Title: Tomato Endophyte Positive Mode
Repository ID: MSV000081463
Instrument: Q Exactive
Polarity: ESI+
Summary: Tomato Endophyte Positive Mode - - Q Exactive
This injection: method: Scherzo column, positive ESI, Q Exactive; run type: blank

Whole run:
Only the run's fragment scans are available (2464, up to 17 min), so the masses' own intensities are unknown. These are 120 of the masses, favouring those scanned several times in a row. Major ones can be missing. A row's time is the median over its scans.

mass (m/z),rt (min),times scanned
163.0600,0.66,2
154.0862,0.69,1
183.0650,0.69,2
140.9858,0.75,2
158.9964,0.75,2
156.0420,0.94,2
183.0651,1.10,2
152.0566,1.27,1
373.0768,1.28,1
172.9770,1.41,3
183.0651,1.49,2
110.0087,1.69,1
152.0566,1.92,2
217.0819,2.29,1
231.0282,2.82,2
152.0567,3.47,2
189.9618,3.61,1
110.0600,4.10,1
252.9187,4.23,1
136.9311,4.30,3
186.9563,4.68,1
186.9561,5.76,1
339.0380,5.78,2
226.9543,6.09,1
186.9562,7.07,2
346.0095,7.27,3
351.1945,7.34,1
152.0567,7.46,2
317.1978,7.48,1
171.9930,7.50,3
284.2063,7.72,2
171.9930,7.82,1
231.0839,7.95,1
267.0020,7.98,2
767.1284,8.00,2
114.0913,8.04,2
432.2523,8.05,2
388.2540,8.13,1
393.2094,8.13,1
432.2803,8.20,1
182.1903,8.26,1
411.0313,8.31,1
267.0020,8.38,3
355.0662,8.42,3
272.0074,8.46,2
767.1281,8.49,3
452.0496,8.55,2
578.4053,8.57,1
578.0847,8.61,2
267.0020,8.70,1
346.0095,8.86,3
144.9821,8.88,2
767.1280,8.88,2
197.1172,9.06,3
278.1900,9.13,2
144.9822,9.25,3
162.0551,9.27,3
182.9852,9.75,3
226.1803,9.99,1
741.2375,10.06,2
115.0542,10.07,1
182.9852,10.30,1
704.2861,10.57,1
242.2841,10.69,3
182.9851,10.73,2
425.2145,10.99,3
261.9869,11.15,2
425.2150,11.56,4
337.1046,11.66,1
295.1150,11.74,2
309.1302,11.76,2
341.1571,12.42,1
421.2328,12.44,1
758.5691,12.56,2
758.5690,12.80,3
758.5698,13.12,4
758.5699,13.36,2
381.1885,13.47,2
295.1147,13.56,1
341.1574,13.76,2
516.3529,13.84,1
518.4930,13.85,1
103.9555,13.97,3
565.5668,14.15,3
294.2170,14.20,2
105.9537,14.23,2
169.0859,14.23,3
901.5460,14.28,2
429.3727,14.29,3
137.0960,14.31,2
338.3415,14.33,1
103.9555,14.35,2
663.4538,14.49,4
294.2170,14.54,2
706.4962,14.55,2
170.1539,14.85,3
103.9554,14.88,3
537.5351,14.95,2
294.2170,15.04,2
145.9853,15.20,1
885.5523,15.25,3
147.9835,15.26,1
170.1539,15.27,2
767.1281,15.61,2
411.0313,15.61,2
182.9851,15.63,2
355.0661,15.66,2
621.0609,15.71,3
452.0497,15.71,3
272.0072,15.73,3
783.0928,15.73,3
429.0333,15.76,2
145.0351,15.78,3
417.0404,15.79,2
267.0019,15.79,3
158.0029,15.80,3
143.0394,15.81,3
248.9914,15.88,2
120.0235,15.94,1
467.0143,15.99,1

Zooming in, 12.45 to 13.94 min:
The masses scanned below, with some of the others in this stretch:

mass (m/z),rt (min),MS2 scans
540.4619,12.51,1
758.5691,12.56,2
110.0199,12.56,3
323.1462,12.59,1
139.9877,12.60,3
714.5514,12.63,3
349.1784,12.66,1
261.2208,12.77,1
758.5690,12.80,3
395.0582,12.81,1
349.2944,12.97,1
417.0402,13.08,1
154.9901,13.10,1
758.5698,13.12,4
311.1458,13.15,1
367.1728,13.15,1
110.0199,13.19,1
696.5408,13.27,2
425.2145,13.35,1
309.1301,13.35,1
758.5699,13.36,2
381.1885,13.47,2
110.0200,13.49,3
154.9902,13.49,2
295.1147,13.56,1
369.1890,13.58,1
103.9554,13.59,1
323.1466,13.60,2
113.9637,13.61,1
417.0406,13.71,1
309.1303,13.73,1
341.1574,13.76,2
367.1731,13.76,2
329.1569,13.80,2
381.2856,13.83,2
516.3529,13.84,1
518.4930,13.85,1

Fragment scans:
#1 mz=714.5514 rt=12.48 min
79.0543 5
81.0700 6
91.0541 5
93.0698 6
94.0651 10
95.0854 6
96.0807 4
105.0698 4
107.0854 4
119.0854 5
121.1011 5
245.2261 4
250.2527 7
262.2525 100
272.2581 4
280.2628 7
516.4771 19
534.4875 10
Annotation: A weak lead: HexCer 34:2;O3, C40H75NO9, [M+H]+.

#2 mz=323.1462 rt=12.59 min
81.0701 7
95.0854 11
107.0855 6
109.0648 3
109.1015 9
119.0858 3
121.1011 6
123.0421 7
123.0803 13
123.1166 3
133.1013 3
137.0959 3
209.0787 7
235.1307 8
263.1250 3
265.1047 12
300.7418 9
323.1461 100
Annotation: Ion C15H24NaO6+, likely [M+Na]+ of C15H24O6; structure open.

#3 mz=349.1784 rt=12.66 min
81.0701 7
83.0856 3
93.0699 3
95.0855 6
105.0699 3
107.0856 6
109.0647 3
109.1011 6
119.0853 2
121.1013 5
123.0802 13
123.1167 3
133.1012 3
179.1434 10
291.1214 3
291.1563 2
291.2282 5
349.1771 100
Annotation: Tentative formulas, best first: C18H26ClN4O+ 0.09. By mass alone: 123.0802 C8H11O+, 109.1011 C8H13+, 107.0856 C8H11+, 95.0855 C7H11+, 81.0701 C6H9+.

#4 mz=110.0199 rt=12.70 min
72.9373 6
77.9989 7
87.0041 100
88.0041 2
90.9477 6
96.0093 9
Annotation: Reads as inorganic or metal-containing ion.

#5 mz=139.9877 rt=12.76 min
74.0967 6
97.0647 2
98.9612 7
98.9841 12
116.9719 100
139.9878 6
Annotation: Reads as inorganic or metal-containing ion.

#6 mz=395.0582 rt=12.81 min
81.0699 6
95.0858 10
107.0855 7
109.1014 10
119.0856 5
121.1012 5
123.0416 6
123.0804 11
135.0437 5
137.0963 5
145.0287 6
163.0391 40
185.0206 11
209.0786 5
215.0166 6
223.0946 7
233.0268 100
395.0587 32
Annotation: Tentatively 2-O-caffeoylglucaric acid, O=C(C=Cc1ccc(O)c(O)c1)OC(C(=O)O)C(O)C(O)C(O)C(=O)O (C15H16O11, [M+Na]+).
Chance of each structure for C15H16O11 [M+Na]+:
- 2-O-caffeoylglucaric acid, O=C(C=Cc1ccc(O)c(O)c1)OC(C(=O)O)C(O)C(O)C(O)C(=O)O, p=56%
- O=C(C=Cc1ccc(O)c(O)c1)OC(=O)C(O)C(O)C(O)C(O)C(=O)O, p=4%
- something else, p=40%

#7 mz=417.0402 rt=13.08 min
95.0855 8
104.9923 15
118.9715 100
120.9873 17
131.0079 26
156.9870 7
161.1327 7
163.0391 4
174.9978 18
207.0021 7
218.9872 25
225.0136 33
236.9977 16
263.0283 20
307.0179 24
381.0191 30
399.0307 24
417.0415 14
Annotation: Neutral losses: H2O to 399.0307, 2 H2O to 381.0191. By mass alone: 161.1327 C12H17+, 95.0855 C7H11+.

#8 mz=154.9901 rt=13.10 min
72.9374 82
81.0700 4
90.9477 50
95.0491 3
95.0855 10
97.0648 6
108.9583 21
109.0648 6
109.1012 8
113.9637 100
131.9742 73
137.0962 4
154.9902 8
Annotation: Reads as inorganic or metal-containing ion.

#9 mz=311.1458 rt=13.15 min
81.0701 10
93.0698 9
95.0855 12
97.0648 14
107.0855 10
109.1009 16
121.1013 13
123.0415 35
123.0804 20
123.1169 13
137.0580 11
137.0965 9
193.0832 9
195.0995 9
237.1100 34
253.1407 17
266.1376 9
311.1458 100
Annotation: Ion C14H24NaO6+, likely [M+Na]+ of C14H24O6; structure open. This scan alone may not settle the call.

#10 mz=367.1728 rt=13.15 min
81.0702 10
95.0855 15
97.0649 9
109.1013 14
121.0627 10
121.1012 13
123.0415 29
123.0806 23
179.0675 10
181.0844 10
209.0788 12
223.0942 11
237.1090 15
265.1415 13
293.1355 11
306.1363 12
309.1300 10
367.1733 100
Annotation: Ion C17H28NaO7+, likely [M+Na]+ of C17H28O7; structure open.

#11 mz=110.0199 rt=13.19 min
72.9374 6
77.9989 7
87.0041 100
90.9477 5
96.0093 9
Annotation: Reads as inorganic or metal-containing ion.

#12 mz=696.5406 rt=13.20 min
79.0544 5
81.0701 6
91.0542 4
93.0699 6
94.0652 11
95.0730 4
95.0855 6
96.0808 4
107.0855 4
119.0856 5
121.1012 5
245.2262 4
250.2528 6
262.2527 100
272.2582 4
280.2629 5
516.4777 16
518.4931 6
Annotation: A weak lead: HexCer 34:3;O2, C40H73NO8, [M+H]+.

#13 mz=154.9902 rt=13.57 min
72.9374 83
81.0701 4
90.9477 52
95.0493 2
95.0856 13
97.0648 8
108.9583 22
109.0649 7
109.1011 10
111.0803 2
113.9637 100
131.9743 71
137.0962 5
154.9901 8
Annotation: Reads as inorganic or metal-containing ion.

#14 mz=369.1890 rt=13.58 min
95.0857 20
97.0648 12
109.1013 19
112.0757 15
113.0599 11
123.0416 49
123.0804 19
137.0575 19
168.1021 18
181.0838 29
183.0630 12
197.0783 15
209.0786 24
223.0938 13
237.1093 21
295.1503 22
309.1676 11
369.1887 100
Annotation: Neutral losses: C2H4O2 to 309.1676. By mass alone: 168.1021 C9H14NO2+, 123.0804 C8H11O+, 112.0757 C6H10NO+, 109.1013 C8H13+, 95.0857 C7H11+.

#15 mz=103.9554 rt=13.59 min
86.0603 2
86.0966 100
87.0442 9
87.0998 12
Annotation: Unknown.

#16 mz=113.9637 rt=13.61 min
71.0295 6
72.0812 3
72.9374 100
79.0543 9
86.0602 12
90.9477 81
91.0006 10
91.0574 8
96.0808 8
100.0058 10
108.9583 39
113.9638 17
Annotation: Likely iron adduct ion: FeC2H4NO+.

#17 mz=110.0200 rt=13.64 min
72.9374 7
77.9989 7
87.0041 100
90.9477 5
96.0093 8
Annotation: Reads as inorganic or metal-containing ion.

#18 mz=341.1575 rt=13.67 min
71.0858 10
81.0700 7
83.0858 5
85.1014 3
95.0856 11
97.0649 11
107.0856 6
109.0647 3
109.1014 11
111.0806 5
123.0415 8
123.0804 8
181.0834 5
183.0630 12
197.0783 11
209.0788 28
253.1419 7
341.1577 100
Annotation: Ion formula probably C15H26NaO7+. Another ion of the same compound would help confirm this.

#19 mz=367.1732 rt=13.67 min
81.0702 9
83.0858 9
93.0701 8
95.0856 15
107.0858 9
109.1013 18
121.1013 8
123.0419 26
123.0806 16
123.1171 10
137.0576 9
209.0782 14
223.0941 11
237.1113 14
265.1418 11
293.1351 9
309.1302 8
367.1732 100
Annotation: Ion C17H28NaO7+, likely [M+Na]+ of C17H28O7; structure open.

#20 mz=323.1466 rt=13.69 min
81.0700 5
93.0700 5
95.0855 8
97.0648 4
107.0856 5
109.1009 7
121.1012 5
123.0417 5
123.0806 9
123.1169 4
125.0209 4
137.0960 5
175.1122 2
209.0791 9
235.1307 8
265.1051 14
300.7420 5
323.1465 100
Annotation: Ion C15H24NaO6+, likely [M+Na]+ of C15H24O6; structure open.

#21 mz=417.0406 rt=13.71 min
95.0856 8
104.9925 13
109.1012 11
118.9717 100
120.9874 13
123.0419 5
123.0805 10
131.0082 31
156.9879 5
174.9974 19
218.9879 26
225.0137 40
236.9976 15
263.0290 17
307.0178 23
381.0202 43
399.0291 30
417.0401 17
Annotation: Neutral losses: H2O to 399.0291, 2 H2O to 381.0202. By mass alone: 123.0805 C8H11O+, 109.1012 C8H13+, 95.0856 C7H11+.

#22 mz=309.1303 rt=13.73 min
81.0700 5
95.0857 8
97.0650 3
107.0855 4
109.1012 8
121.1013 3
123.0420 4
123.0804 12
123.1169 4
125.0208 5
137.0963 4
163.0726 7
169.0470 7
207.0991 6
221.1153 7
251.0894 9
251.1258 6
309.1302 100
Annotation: Neutral losses: C6H10O4 to 163.0726. By mass alone: 123.1169 C9H15+, 123.0804 C8H11O+, 109.1012 C8H13+, 95.0857 C7H11+, 81.0700 C6H9+.

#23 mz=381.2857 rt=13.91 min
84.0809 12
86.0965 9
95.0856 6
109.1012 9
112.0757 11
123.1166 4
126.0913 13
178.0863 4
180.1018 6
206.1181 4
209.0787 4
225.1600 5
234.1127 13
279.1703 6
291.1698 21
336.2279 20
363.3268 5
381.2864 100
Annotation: Ion formula probably C20H37N4O3+. This scan alone may not settle the call.
Chance of each structure for C20H36N4O3 [M+H]+:
- CCCCN1C(=O)C(CC(=O)NCCCN(C)C)CC(C(=O)N(C)C)=C1C, p=25%
- something else, p=75%

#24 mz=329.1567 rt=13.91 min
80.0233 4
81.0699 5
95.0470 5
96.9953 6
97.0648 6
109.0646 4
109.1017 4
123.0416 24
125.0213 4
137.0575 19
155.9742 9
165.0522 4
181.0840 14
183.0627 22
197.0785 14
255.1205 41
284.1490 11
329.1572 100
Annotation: Ion C14H26NaO7+, likely [M+Na]+ of C14H26O7; structure open.

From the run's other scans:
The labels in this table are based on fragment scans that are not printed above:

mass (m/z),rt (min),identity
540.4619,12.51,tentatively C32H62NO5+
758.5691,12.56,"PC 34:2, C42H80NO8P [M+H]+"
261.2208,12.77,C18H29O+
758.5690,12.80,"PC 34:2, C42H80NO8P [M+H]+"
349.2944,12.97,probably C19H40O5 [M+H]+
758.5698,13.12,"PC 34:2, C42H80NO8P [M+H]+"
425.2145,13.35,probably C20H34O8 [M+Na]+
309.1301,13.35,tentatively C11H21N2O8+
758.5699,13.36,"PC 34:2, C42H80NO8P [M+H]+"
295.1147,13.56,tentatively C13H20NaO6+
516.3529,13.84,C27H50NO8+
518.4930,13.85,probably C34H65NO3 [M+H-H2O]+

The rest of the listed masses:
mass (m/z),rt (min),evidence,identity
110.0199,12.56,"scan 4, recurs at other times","probably an inorganic or metal-containing ion (perhaps background, or a peak's tail)"
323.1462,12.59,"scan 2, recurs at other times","probably C15H24O6 [M+Na]+ (perhaps background, or a peak's tail)"
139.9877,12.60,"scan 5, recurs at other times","probably an inorganic or metal-containing ion (perhaps background, or a peak's tail)"
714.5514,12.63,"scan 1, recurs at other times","tentatively HexCer 34:2;O3, C40H75NO9 [M+H]+ (perhaps background, or a peak's tail)"
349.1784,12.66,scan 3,unassigned
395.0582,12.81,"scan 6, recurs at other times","tentatively 2-O-caffeoylglucaric acid, C15H16O11 [M+Na]+ (perhaps background, or a peak's tail)"
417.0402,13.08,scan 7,unassigned
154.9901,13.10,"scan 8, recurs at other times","probably an inorganic or metal-containing ion (perhaps background, or a peak's tail)"
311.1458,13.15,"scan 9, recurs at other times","probably C14H24O6 [M+Na]+ (perhaps background, or a peak's tail)"
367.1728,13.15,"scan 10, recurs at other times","probably C17H28O7 [M+Na]+ (perhaps background, or a peak's tail)"
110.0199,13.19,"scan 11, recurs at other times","probably an inorganic or metal-containing ion (perhaps background, or a peak's tail)"
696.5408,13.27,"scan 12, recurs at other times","tentatively HexCer 34:3;O2, C40H73NO8 [M+H]+ (perhaps background, or a peak's tail)"
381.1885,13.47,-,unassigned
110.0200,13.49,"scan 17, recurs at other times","probably an inorganic or metal-containing ion (perhaps background, or a peak's tail)"
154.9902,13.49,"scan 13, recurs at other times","probably an inorganic or metal-containing ion (perhaps background, or a peak's tail)"
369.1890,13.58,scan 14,unassigned
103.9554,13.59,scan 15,unassigned
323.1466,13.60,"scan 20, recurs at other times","probably C15H24O6 [M+Na]+ (perhaps background, or a peak's tail)"
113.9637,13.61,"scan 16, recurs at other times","probably an iron adduct ion (perhaps background, or a peak's tail)"
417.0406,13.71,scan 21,unassigned
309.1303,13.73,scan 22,unassigned
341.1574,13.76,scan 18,tentatively C15H26NaO7+
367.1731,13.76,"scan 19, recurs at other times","probably C17H28O7 [M+Na]+ (perhaps background, or a peak's tail)"
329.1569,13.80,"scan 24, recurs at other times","probably C14H26O7 [M+Na]+ (perhaps background, or a peak's tail)"
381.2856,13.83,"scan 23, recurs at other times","tentatively C20H37N4O3+ (perhaps background, or a peak's tail)"